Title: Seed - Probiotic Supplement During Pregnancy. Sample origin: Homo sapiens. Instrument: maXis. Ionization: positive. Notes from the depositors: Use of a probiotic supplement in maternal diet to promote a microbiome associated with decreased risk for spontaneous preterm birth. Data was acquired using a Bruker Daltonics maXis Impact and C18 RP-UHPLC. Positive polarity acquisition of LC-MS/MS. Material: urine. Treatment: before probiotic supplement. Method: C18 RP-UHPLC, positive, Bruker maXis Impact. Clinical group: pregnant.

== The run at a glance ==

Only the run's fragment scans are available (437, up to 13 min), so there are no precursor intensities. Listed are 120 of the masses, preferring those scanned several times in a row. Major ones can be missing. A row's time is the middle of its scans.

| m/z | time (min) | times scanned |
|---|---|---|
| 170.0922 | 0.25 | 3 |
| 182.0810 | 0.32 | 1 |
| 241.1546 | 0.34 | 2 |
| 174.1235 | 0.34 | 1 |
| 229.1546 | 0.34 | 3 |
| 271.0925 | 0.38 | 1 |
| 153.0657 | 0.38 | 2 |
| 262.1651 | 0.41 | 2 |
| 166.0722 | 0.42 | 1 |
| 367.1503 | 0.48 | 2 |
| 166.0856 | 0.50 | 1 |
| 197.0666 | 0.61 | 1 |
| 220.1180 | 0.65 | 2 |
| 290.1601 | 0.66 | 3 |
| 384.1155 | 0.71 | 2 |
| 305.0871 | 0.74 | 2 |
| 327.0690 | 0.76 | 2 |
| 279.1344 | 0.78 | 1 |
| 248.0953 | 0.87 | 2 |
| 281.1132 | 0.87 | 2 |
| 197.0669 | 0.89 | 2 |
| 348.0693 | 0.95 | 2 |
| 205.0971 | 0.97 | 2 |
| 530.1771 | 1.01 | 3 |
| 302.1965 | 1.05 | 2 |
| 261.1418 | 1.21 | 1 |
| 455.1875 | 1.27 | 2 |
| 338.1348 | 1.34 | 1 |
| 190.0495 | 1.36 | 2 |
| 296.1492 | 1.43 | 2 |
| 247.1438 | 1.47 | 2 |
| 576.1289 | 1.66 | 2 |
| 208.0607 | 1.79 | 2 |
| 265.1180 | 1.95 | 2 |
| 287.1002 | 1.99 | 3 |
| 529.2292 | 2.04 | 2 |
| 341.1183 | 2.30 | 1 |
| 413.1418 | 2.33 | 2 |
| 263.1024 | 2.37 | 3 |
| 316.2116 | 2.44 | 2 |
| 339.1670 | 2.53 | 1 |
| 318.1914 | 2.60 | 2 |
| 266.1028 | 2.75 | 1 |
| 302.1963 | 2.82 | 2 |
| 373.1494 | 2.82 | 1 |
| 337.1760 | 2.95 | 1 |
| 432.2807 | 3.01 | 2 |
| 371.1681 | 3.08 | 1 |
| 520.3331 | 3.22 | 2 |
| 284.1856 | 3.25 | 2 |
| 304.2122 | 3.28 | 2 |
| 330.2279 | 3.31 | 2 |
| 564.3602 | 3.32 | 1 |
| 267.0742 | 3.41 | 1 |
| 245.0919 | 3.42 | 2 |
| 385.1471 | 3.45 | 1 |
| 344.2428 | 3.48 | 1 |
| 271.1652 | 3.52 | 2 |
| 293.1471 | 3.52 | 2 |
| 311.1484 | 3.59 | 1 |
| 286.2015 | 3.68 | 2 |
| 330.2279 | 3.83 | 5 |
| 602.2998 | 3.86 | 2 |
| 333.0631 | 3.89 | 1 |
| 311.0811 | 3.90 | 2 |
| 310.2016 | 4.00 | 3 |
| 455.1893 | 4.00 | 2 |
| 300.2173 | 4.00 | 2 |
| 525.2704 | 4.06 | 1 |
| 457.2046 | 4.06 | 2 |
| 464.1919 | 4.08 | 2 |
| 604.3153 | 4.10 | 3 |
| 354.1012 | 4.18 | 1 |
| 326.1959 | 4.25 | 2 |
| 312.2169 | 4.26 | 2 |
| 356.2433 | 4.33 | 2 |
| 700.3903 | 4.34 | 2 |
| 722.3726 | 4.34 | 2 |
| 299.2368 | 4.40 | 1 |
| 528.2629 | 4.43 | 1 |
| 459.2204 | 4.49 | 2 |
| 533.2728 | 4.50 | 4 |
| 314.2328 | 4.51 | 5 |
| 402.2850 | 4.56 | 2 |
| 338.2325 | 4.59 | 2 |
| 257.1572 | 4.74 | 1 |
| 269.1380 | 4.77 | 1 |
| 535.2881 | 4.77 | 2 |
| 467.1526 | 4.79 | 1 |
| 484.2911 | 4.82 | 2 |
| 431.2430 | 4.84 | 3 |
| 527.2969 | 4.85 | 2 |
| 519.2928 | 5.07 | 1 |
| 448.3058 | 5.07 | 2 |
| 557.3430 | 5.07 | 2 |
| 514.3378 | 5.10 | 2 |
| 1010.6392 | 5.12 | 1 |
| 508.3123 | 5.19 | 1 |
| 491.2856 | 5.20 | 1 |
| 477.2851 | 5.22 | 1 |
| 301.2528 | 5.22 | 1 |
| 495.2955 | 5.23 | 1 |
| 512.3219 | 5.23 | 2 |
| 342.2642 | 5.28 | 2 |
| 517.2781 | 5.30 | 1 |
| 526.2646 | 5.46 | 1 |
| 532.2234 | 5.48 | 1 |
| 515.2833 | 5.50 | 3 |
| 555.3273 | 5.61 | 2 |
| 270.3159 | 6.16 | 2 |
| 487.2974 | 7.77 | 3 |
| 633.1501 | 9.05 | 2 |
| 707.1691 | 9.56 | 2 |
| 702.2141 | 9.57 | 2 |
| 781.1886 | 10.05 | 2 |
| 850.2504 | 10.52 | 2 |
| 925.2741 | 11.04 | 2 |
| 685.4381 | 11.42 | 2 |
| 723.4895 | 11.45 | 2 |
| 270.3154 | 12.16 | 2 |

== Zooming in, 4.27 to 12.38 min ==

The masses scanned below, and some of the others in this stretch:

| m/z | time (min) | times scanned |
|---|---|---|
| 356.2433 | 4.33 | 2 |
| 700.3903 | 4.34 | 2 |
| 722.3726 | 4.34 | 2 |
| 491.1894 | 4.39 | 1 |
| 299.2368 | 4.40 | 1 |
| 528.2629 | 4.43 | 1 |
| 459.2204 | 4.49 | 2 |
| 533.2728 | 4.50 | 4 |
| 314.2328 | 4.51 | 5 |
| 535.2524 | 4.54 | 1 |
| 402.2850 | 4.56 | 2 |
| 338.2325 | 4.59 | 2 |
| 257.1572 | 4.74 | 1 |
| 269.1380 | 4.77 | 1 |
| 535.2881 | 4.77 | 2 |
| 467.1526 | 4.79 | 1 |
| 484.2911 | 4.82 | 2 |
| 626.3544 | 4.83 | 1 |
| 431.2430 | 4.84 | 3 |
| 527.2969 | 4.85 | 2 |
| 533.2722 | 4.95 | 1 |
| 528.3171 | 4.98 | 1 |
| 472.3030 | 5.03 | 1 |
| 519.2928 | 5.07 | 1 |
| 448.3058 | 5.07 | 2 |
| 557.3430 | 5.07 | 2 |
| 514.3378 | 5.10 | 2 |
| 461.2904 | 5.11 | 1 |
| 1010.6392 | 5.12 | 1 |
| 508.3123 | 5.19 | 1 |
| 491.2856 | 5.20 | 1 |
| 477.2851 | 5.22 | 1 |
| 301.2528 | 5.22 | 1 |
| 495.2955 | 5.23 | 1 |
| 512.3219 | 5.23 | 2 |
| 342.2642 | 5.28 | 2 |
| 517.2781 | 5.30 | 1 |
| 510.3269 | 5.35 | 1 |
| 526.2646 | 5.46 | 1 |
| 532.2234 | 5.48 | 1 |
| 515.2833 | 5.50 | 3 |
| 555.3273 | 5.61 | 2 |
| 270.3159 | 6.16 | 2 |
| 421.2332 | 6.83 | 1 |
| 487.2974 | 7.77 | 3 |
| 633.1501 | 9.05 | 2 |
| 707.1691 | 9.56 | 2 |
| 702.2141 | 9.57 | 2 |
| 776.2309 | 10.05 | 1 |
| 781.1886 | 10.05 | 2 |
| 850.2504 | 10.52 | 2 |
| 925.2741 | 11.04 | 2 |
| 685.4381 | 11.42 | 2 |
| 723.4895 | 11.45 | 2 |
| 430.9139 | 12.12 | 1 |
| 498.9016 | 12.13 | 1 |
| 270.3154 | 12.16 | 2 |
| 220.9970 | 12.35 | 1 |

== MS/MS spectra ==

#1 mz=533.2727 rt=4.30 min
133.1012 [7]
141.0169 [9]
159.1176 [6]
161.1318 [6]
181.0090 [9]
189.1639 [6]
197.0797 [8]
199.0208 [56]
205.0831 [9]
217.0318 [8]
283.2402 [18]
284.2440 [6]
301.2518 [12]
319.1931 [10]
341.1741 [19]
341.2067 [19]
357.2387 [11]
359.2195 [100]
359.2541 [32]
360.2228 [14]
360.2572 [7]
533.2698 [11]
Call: Ion C27H42NaO9+, likely [M+Na]+ of C27H42O9; structure open. This scan alone may not settle the call. (p = 0.90).
Assigned peaks:
  133.1012 C10H13+
  161.1318 C12H17+
  189.1639 C14H21+
  197.0797 C10H13O4+
  199.0208 C6H8NaO6+
  205.0831 C10H14NaO3+
  217.0318 C6H10NaO7+
  301.2518 C21H33O+
  341.2067 C20H30NaO3+ (C7H12O6 lost)
  357.2387 C21H34NaO3+ (C6H8O6 lost)
  359.2541 C21H36NaO3+ (C6H6O6 lost)
  533.2698 C27H42NaO9+ precursor

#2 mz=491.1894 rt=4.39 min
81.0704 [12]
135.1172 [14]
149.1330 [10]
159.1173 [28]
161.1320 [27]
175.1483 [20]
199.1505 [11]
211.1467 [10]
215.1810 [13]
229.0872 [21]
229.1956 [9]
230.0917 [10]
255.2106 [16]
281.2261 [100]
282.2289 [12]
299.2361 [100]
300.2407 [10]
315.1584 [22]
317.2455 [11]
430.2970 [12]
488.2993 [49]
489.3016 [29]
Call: Ion C23H32NaO10+, likely [M+Na]+ of C23H32O10; structure open. This scan alone may not settle the call. (p = 0.78).
Assigned peaks:
  81.0704 C6H9+
  135.1172 C10H15+
  149.1330 C11H17+
  159.1173 C12H15+
  161.1320 C12H17+
  175.1483 C13H19+
  211.1467 C16H19+
  229.1956 C17H25+
  255.2106 C19H27+
  315.1584 C19H23O4+ (C4H9NaO6 lost)

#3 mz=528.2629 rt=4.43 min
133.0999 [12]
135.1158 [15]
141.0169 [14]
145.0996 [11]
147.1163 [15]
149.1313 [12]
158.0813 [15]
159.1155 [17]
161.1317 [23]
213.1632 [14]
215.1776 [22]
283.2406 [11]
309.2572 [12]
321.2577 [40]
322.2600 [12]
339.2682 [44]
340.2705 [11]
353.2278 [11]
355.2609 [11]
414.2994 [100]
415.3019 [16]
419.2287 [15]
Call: Ion C26H42NO8S+, likely [M+H]+ of C26H41NO8S; structure open. (p = 0.78). Class: Steroids and steroid derivatives. This scan alone may not settle the call.
Assigned peaks:
  133.0999 C10H13+
  135.1158 C10H15+
  141.0169 C6H5O4+
  147.1163 C11H15+
  149.1313 C11H17+
  158.0813 C7H12NO3+
  159.1155 C12H15+
  161.1317 C12H17+
  213.1632 C16H21+
  283.2406 C21H31+
  309.2572 C23H33+
  321.2577 C24H33+
  339.2682 C24H35O+ (C2H7NO7S lost)
  353.2278 C24H33S+
  355.2609 C24H35O2+ (C2H7NO6S lost)
  419.2287 C23H33NO6+•

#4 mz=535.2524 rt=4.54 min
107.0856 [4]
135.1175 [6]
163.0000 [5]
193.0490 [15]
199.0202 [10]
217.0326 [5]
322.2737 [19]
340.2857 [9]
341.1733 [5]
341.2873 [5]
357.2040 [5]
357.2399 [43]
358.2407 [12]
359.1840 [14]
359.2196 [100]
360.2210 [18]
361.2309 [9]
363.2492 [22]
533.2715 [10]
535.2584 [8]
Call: Best ion formula, uncertain: C26H40NaO10+. (p = 0.74).
Assigned peaks:
  107.0856 C8H11+
  135.1175 C10H15+
  163.0000 C6H4NaO4+
  193.0490 C10H9O4+
  199.0202 C6H8NaO6+
  359.1840 C21H27O5+
  363.2492 C20H36NaO4+ (C6H4O6 lost)

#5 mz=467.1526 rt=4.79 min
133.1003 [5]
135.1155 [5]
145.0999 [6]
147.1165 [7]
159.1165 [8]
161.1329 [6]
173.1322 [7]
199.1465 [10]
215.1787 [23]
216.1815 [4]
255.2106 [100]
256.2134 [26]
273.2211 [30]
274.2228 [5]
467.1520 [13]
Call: Ion C20H28NaO11+, likely [M+Na]+ of C20H28O11; structure open. This scan alone may not settle the call. (p = 0.90).
Assigned peaks:
  133.1003 C10H13+
  135.1155 C10H15+
  145.0999 C11H13+
  147.1165 C11H15+
  159.1165 C12H15+
  161.1329 C12H17+
  173.1322 C13H17+
  215.1787 C16H23+
  467.1520 C20H28NaO11+ precursor

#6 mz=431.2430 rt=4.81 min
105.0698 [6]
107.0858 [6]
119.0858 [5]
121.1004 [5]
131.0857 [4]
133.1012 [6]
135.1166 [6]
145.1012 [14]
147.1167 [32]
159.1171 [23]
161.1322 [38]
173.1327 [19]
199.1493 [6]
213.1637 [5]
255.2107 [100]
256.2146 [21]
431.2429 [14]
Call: Likely Androsterone glucuronide, CC12CCC3C(CCC4CC(OC5OC(C(=O)O)C(O)C(O)C5O)CCC43C)C1CCC2=O or a close isomer (C25H38O8, [M+H-2H2O]+). (p = 0.82). Class: Steroids and steroid derivatives.
Assigned peaks:
  105.0698 C8H9+
  107.0858 C8H11+
  119.0858 C9H11+
  121.1004 C9H13+
  131.0857 C10H11+
  133.1012 C10H13+
  135.1166 C10H15+
  145.1012 C11H13+
  147.1167 C11H15+
  159.1171 C12H15+
  161.1322 C12H17+
  173.1327 C13H17+
  213.1637 C16H21+
  255.2107 C19H27+ (C6H8O6 lost)
  431.2429 C25H35O6+ precursor

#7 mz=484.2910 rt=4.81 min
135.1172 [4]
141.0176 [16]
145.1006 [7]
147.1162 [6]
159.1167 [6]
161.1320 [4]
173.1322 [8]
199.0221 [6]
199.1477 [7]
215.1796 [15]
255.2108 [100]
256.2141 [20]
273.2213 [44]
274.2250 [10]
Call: Appears at about the same time as scan 6, and together they fit one molecule, C25H38O8, as [M+H-2H2O]+ there and [M+NH4]+ here. Likely Androsterone glucuronide, CC12CCC3C(CCC4CC(OC5OC(C(=O)O)C(O)C(O)C5O)CCC43C)C1CCC2=O or a close isomer (C25H38O8, [M+NH4]+). (p = 0.75). Class: Steroids and steroid derivatives.
Assigned peaks:
  135.1172 C10H15+
  141.0176 C6H5O4+
  145.1006 C11H13+
  147.1162 C11H15+
  159.1167 C12H15+
  161.1320 C12H17+
  173.1322 C13H17+
  199.1477 C15H19+
  215.1796 C16H23+
  255.2108 C19H27+
  273.2213 C19H29O+

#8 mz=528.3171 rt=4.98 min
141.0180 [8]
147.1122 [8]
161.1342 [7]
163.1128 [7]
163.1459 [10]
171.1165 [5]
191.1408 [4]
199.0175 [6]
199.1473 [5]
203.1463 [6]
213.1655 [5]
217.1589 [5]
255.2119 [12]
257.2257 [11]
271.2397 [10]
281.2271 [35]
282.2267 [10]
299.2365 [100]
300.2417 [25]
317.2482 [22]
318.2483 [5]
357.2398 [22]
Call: Ion C27H46NO9+, likely [M+NH4]+ of C27H42O9; structure open. (p = 0.90). Class: Steroids and steroid derivatives.
Assigned peaks:
  141.0180 C6H5O4+
  171.1165 C13H15+
  199.1473 C15H19+
  217.1589 C15H21O+
  257.2257 C19H29+
  281.2271 C21H29+
  299.2365 C21H31O+
  317.2482 C21H33O2+

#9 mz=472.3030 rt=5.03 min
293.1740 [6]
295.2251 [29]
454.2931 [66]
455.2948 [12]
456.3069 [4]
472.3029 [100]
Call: Best ion formula, uncertain: C26H43NNaO5+. (p = 0.64).
Assigned peaks:
  293.1740 C17H25O4+ (C9H18NNaO lost)
  454.2931 C26H41NNaO4+ (H2O lost)
  472.3029 C26H43NNaO5+ precursor

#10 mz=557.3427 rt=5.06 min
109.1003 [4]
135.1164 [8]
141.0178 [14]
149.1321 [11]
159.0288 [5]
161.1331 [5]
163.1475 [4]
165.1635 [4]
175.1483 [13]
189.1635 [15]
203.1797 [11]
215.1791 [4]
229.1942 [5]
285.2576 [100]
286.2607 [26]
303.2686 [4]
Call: Ion C28H49N2O9+, likely [M+NH4]+ of C28H45NO9; structure open. (p = 0.76). Class: Steroids and steroid derivatives.
Possible structures for C28H45NO9 [M+NH4]+ (probability):
  CC(OC1OC(C(=O)O)C(O)C(O)C1O)C1CCC2C3CCC4CC(OC(N)=O)CCC4(C)C3CCC12C (in silico): 0.07
  CC(OC(N)=O)C1CCC2C3CCC4CC(OC5OC(C(=O)O)C(O)C(O)C5O)CCC4(C)C3CCC12C (in silico): 0.03
  none of these: 0.90
Assigned peaks:
  109.1003 C8H13+
  135.1164 C10H15+
  141.0178 C6H5O4+
  149.1321 C11H17+
  159.0288 C6H7O5+
  161.1331 C12H17+
  163.1475 C12H19+
  165.1635 C12H21+
  175.1483 C13H19+
  189.1635 C14H21+
  203.1797 C15H23+
  215.1791 C16H23+
  229.1942 C17H25+
  285.2576 C21H33+
  303.2686 C21H35O+

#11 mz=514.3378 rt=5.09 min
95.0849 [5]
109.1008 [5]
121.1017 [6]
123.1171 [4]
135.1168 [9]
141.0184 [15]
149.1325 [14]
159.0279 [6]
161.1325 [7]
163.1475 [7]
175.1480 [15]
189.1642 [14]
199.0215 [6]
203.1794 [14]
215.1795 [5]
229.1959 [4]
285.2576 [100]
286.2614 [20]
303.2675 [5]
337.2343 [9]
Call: [M+NH4]+ of C27H44O8; a weak lead is Pregnanediol glucuronide, CC(O)C1CCC2C3CCC4CC(OC5OC(C(=O)O)C(O)C(O)C5O)CCC4(C)C3CCC12C or something close to it. (p = 0.57). Class: Steroids and steroid derivatives.
Assigned peaks:
  95.0849 C7H11+
  109.1008 C8H13+
  121.1017 C9H13+
  123.1171 C9H15+
  135.1168 C10H15+
  141.0184 C6H5O4+
  149.1325 C11H17+
  159.0279 C6H7O5+
  161.1325 C12H17+
  163.1475 C12H19+
  175.1480 C13H19+
  189.1642 C14H21+
  203.1794 C15H23+
  215.1795 C16H23+
  285.2576 C21H33+
  303.2675 C21H35O+

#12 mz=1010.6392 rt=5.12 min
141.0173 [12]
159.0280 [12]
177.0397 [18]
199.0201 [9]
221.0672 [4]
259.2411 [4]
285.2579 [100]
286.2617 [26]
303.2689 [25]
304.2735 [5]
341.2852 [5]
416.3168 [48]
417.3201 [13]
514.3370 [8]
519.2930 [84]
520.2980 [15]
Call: Comes out with scan 11, and the two masses fit one molecule, C27H44O8, as [M+NH4]+ there and [2M+NH4]+ here. [2M+NH4]+ of C27H44O8; a weak lead is Pregnanediol glucuronide, CC(O)C1CCC2C3CCC4CC(OC5OC(C(=O)O)C(O)C(O)C5O)CCC4(C)C3CCC12C or something close to it. (p = 0.52). Class: Steroids and steroid derivatives. Another ion of the same compound would help confirm this.
Assigned peaks:
  141.0173 C6H5O4+
  159.0280 C6H7O5+
  177.0397 C6H9O6+
  259.2411 C19H31+
  285.2579 C21H33+
  303.2689 C21H35O+
  416.3168 C26H42NO3+
  514.3370 C27H48NO8+
  519.2930 C29H43O8+

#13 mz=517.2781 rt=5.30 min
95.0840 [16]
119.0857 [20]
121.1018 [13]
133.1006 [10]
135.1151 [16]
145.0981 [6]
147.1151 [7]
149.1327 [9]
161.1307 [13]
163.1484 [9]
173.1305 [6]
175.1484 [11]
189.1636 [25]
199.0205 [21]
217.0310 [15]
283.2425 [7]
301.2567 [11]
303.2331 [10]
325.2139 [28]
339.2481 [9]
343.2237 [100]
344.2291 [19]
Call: Ion C27H42NaO8+, likely [M+Na]+ of C27H42O8; structure open. (p = 0.75).
Possible structures for C27H42O8 [M+Na]+ (probability):
  CC(=O)C1CCC2C3CCC4CC(OC5OC(C(=O)O)C(O)C(O)C5O)CCC4(C)C3CCC12C (in silico): 0.16
  none of these: 0.84
Assigned peaks:
  119.0857 C9H11+
  121.1018 C9H13+
  133.1006 C10H13+
  149.1327 C11H17+
  163.1484 C12H19+
  175.1484 C13H19+
  189.1636 C14H21+
  199.0205 C6H8NaO6+
  217.0310 C6H10NaO7+
  283.2425 C21H31+
  339.2481 C18H36NaO4+ (C9H6O4 lost)
  343.2237 C20H32NaO3+ (C7H10O5 lost)

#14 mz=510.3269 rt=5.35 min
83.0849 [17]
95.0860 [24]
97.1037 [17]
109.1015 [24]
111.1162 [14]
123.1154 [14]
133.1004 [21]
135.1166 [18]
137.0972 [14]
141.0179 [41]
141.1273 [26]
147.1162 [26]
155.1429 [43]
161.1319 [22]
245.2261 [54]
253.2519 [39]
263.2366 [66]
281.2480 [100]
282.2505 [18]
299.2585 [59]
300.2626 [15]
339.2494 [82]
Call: Ion C24H48NO10+, likely [M+NH4]+ of C24H44O10; structure open. This scan alone may not settle the call. (p = 0.85).
Assigned peaks:
  83.0849 C6H11+
  95.0860 C7H11+
  109.1015 C8H13+
  111.1162 C8H15+
  133.1004 C10H13+
  135.1166 C10H15+
  141.0179 C6H5O4+
  141.1273 C9H17O+
  147.1162 C11H15+
  155.1429 C10H19O+
  161.1319 C12H17+
  245.2261 C18H29+
  253.2519 C17H33O+
  263.2366 C18H31O+
  281.2480 C18H33O2+
  299.2585 C18H35O3+

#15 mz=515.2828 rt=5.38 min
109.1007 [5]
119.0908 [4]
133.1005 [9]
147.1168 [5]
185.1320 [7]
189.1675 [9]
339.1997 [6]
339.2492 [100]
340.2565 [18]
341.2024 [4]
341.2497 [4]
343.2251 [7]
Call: Ion C24H44NaO10+, likely [M+Na]+ of C24H44O10; structure open. Another ion of the same compound would help confirm this. (p = 0.80).
Assigned peaks:
  109.1007 C8H13+
  133.1005 C10H13+
  147.1168 C11H15+
  185.1320 C14H17+
  339.1997 C15H31O8+ (C9H13NaO2 lost)
  339.2492 C18H36NaO4+ (C6H8O6 lost)
  343.2251 C22H31O3+

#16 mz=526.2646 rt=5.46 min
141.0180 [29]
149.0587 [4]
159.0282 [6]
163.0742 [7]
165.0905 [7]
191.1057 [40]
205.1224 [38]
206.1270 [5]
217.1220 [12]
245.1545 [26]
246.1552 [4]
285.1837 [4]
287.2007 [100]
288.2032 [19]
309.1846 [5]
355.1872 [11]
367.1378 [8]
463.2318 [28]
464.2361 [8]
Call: Ion C26H40NO10+, likely [M+NH4]+ of C26H36O10; structure open. (p = 0.87). Class: Prenol lipids.
Assigned peaks:
  141.0180 C6H5O4+
  149.0587 C9H9O2+
  159.0282 C6H7O5+
  163.0742 C10H11O2+
  165.0905 C10H13O2+
  191.1057 C12H15O2+
  205.1224 C13H17O2+
  217.1220 C14H17O2+
  285.1837 C19H25O2+
  287.2007 C19H27O2+
  367.1378 C18H23O8+ (C8H17NO2 lost)
  463.2318 C25H35O8+ (CH5NO2 lost)

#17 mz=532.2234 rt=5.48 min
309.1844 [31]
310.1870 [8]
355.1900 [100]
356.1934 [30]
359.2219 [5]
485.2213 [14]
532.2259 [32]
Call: Ion C26H36NaO10+, likely [M+Na]+ of C26H36O10; structure open. The selected precursor is its M+1 isotope peak. (p = 0.75)

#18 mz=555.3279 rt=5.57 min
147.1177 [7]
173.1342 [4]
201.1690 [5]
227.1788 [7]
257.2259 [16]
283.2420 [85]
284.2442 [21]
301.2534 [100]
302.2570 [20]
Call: Ion C28H47N2O9+, likely [M+NH4]+ of C28H43NO9; structure open. (p = 0.73).
Possible structures for C28H43NO9 [M+NH4]+ (probability):
  CC(=O)C1CCC2C3CCC4CC(OC(=O)NC5OC(C(=O)O)C(O)C(O)C5O)CCC4(C)C3CCC12C (in silico): 0.13
  none of these: 0.87
Assigned peaks:
  227.1788 C17H23+
  257.2259 C19H29+
  283.2420 C21H31+
  301.2534 C21H33O+

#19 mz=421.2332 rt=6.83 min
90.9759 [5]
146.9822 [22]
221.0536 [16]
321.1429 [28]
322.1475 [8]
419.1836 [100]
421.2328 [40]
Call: Ion formula C18H39NaO7P+; adduct and structure open.

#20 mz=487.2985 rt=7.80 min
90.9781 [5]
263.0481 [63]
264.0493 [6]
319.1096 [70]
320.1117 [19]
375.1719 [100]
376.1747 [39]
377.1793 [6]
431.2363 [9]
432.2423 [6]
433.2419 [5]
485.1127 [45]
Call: [M+H]+ of C29H43O4P; best candidate, uncertain: CC(C)(C)c1cc2c(c(C(C)(C)C)c1)OP(=O)(O)Oc1c(cc(C(C)(C)C)cc1C(C)(C)C)C2. (p = 0.58). Class: Organic phosphoric acids and derivatives.
Possible structures for C29H43O4P [M+H]+ (probability):
  CC(C)(C)c1cc2c(c(C(C)(C)C)c1)OP(=O)(O)Oc1c(cc(C(C)(C)C)cc1C(C)(C)C)C2: 0.58
  none of these: 0.42
Assigned peaks:
  319.1096 C17H20O4P+ (C12H24 lost)
  375.1719 C21H28O4P+ (C8H16 lost)

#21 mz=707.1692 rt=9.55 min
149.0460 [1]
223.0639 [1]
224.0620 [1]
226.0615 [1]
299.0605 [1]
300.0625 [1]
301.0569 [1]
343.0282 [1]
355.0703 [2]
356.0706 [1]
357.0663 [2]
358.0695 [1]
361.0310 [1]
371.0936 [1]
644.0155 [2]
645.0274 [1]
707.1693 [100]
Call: Likely siloxane background ion. This scan alone may not settle the call. (p = 0.93)

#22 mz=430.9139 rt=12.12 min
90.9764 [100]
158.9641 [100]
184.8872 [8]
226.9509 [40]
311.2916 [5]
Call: Likely salt cluster ion. (p = 0.84)

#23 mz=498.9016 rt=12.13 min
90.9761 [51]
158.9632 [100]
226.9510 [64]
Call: Likely salt cluster ion. (p = 0.96)

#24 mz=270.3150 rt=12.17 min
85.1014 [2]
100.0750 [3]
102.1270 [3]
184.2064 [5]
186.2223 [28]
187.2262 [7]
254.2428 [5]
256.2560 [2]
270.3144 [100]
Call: Ion formula C18H40N+; adduct and structure open. This scan alone may not settle the call.

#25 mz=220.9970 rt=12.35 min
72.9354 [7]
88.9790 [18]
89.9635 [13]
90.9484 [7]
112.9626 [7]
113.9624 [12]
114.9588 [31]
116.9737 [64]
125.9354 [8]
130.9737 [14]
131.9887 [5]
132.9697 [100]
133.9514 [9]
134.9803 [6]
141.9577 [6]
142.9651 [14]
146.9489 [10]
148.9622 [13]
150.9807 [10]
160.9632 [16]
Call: Likely inorganic or metal-containing ion. (p = 0.80)

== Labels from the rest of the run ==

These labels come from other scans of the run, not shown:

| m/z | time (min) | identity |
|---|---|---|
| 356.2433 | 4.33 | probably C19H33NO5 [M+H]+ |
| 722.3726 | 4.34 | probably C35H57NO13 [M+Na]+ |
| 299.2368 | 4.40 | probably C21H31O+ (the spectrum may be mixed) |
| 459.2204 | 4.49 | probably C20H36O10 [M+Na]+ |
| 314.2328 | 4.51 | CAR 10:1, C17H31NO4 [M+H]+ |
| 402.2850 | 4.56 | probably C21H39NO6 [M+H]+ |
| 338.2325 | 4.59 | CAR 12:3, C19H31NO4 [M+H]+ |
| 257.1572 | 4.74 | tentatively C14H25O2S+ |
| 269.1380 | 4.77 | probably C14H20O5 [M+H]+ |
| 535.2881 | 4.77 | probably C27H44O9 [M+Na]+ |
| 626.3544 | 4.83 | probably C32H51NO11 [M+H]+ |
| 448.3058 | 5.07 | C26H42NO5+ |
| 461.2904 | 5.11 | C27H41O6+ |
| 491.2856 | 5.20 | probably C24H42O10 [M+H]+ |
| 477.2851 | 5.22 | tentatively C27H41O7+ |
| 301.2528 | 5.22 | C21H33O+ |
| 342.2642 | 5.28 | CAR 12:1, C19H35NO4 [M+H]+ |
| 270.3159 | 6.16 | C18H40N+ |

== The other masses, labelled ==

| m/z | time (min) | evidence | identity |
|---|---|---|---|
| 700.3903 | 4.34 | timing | probably [M+H]+ of the molecule that gives 722.3726 (C35H57NO13) |
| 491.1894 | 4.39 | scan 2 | probably C23H32O10 [M+Na]+ |
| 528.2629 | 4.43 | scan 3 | probably C26H41NO8S [M+H]+ |
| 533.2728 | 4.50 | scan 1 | probably C27H42O9 [M+Na]+ |
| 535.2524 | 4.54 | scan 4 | tentatively C26H40NaO10+ |
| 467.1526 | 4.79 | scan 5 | probably C20H28O11 [M+Na]+ |
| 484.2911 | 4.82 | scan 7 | likely Androsterone glucuronide or an isomer, C25H38O8 [M+NH4]+ |
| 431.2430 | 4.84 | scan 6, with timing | probably [M+H-2H2O]+ of the molecule that gives 484.2911 (likely Androsterone glucuronide or an isomer) |
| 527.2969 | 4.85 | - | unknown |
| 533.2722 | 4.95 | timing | probably [M+Na]+ of the molecule that gives 528.3171 (C27H42O9) |
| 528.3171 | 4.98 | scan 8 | probably C27H42O9 [M+NH4]+ |
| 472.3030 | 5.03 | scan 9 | tentatively C26H43NNaO5+ |
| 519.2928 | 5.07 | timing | probably [M+Na]+ of the molecule that gives 514.3378 (tentatively Pregnanediol glucuronide or an isomer) |
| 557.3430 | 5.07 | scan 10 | probably C28H45NO9 [M+NH4]+ |
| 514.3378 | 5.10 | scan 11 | tentatively Pregnanediol glucuronide or an isomer, C27H44O8 [M+NH4]+ |
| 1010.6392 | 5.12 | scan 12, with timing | probably [2M+NH4]+ of the molecule that gives 514.3378 (tentatively Pregnanediol glucuronide or an isomer) |
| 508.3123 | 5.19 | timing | probably [M+NH4]+ of the molecule that gives 491.2856 (C24H42O10) |
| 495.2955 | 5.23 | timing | probably [M+H]+ of the molecule that gives 517.2781 (C27H42O8) |
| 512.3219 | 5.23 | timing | probably [M+NH4]+ of the molecule that gives 517.2781 (C27H42O8) |
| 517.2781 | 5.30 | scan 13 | probably C27H42O8 [M+Na]+ |
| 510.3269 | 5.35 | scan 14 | probably C24H44O10 [M+NH4]+ |
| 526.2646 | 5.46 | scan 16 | probably C26H36O10 [M+NH4]+ |
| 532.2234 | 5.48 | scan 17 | perhaps an isotope peak of C26H36NaO10+ |
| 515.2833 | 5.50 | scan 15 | probably C24H44O10 [M+Na]+ |
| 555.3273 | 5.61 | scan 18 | probably C28H43NO9 [M+NH4]+ |
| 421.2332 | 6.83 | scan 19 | probably C18H39NaO7P+ |
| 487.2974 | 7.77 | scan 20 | tentatively CC(C)(C)c1cc2c(c(C(C)(C)C)c1)OP(=O)(O)Oc1c(cc(C(C)(C)C)cc1C(C)(C)C)C2, C29H43O4P [M+H]+, usually a lab contaminant |
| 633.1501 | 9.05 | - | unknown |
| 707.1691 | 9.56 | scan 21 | probably a siloxane background ion |
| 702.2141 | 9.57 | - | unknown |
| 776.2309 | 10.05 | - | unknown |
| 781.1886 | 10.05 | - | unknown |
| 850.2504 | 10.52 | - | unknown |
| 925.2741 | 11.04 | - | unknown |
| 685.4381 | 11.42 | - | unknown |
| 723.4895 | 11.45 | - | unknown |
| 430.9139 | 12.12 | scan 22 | probably a salt cluster ion |
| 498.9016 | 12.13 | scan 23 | probably a salt cluster ion |
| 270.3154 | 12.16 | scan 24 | probably C18H40N+ |
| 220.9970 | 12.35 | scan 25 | probably an inorganic or metal-containing ion |

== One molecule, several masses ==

- At 4.34 min, 2 masses probably come from one molecule, C35H57NO13: 722.3726 [M+Na]+ and 700.3903 [M+H]+.
- At 4.82 min, 2 masses probably come from one molecule, likely Androsterone glucuronide or an isomer (C25H38O8): 484.2911 [M+NH4]+ and 431.2430 [M+H-2H2O]+.
- At 4.98 min, 2 masses probably come from one molecule, C27H42O9: 528.3171 [M+NH4]+ and 533.2722 [M+Na]+.
- At 5.10 min, 3 masses probably come from one molecule, tentatively Pregnanediol glucuronide or an isomer (C27H44O8): 514.3378 [M+NH4]+, 519.2928 [M+Na]+ and 1010.6392 [2M+NH4]+.
- At 5.20 min, 2 masses probably come from one molecule, C24H42O10: 491.2856 [M+H]+ and 508.3123 [M+NH4]+.
- At 5.30 min, 3 masses probably come from one molecule, C27H42O8: 517.2781 [M+Na]+, 495.2955 [M+H]+ and 512.3219 [M+NH4]+.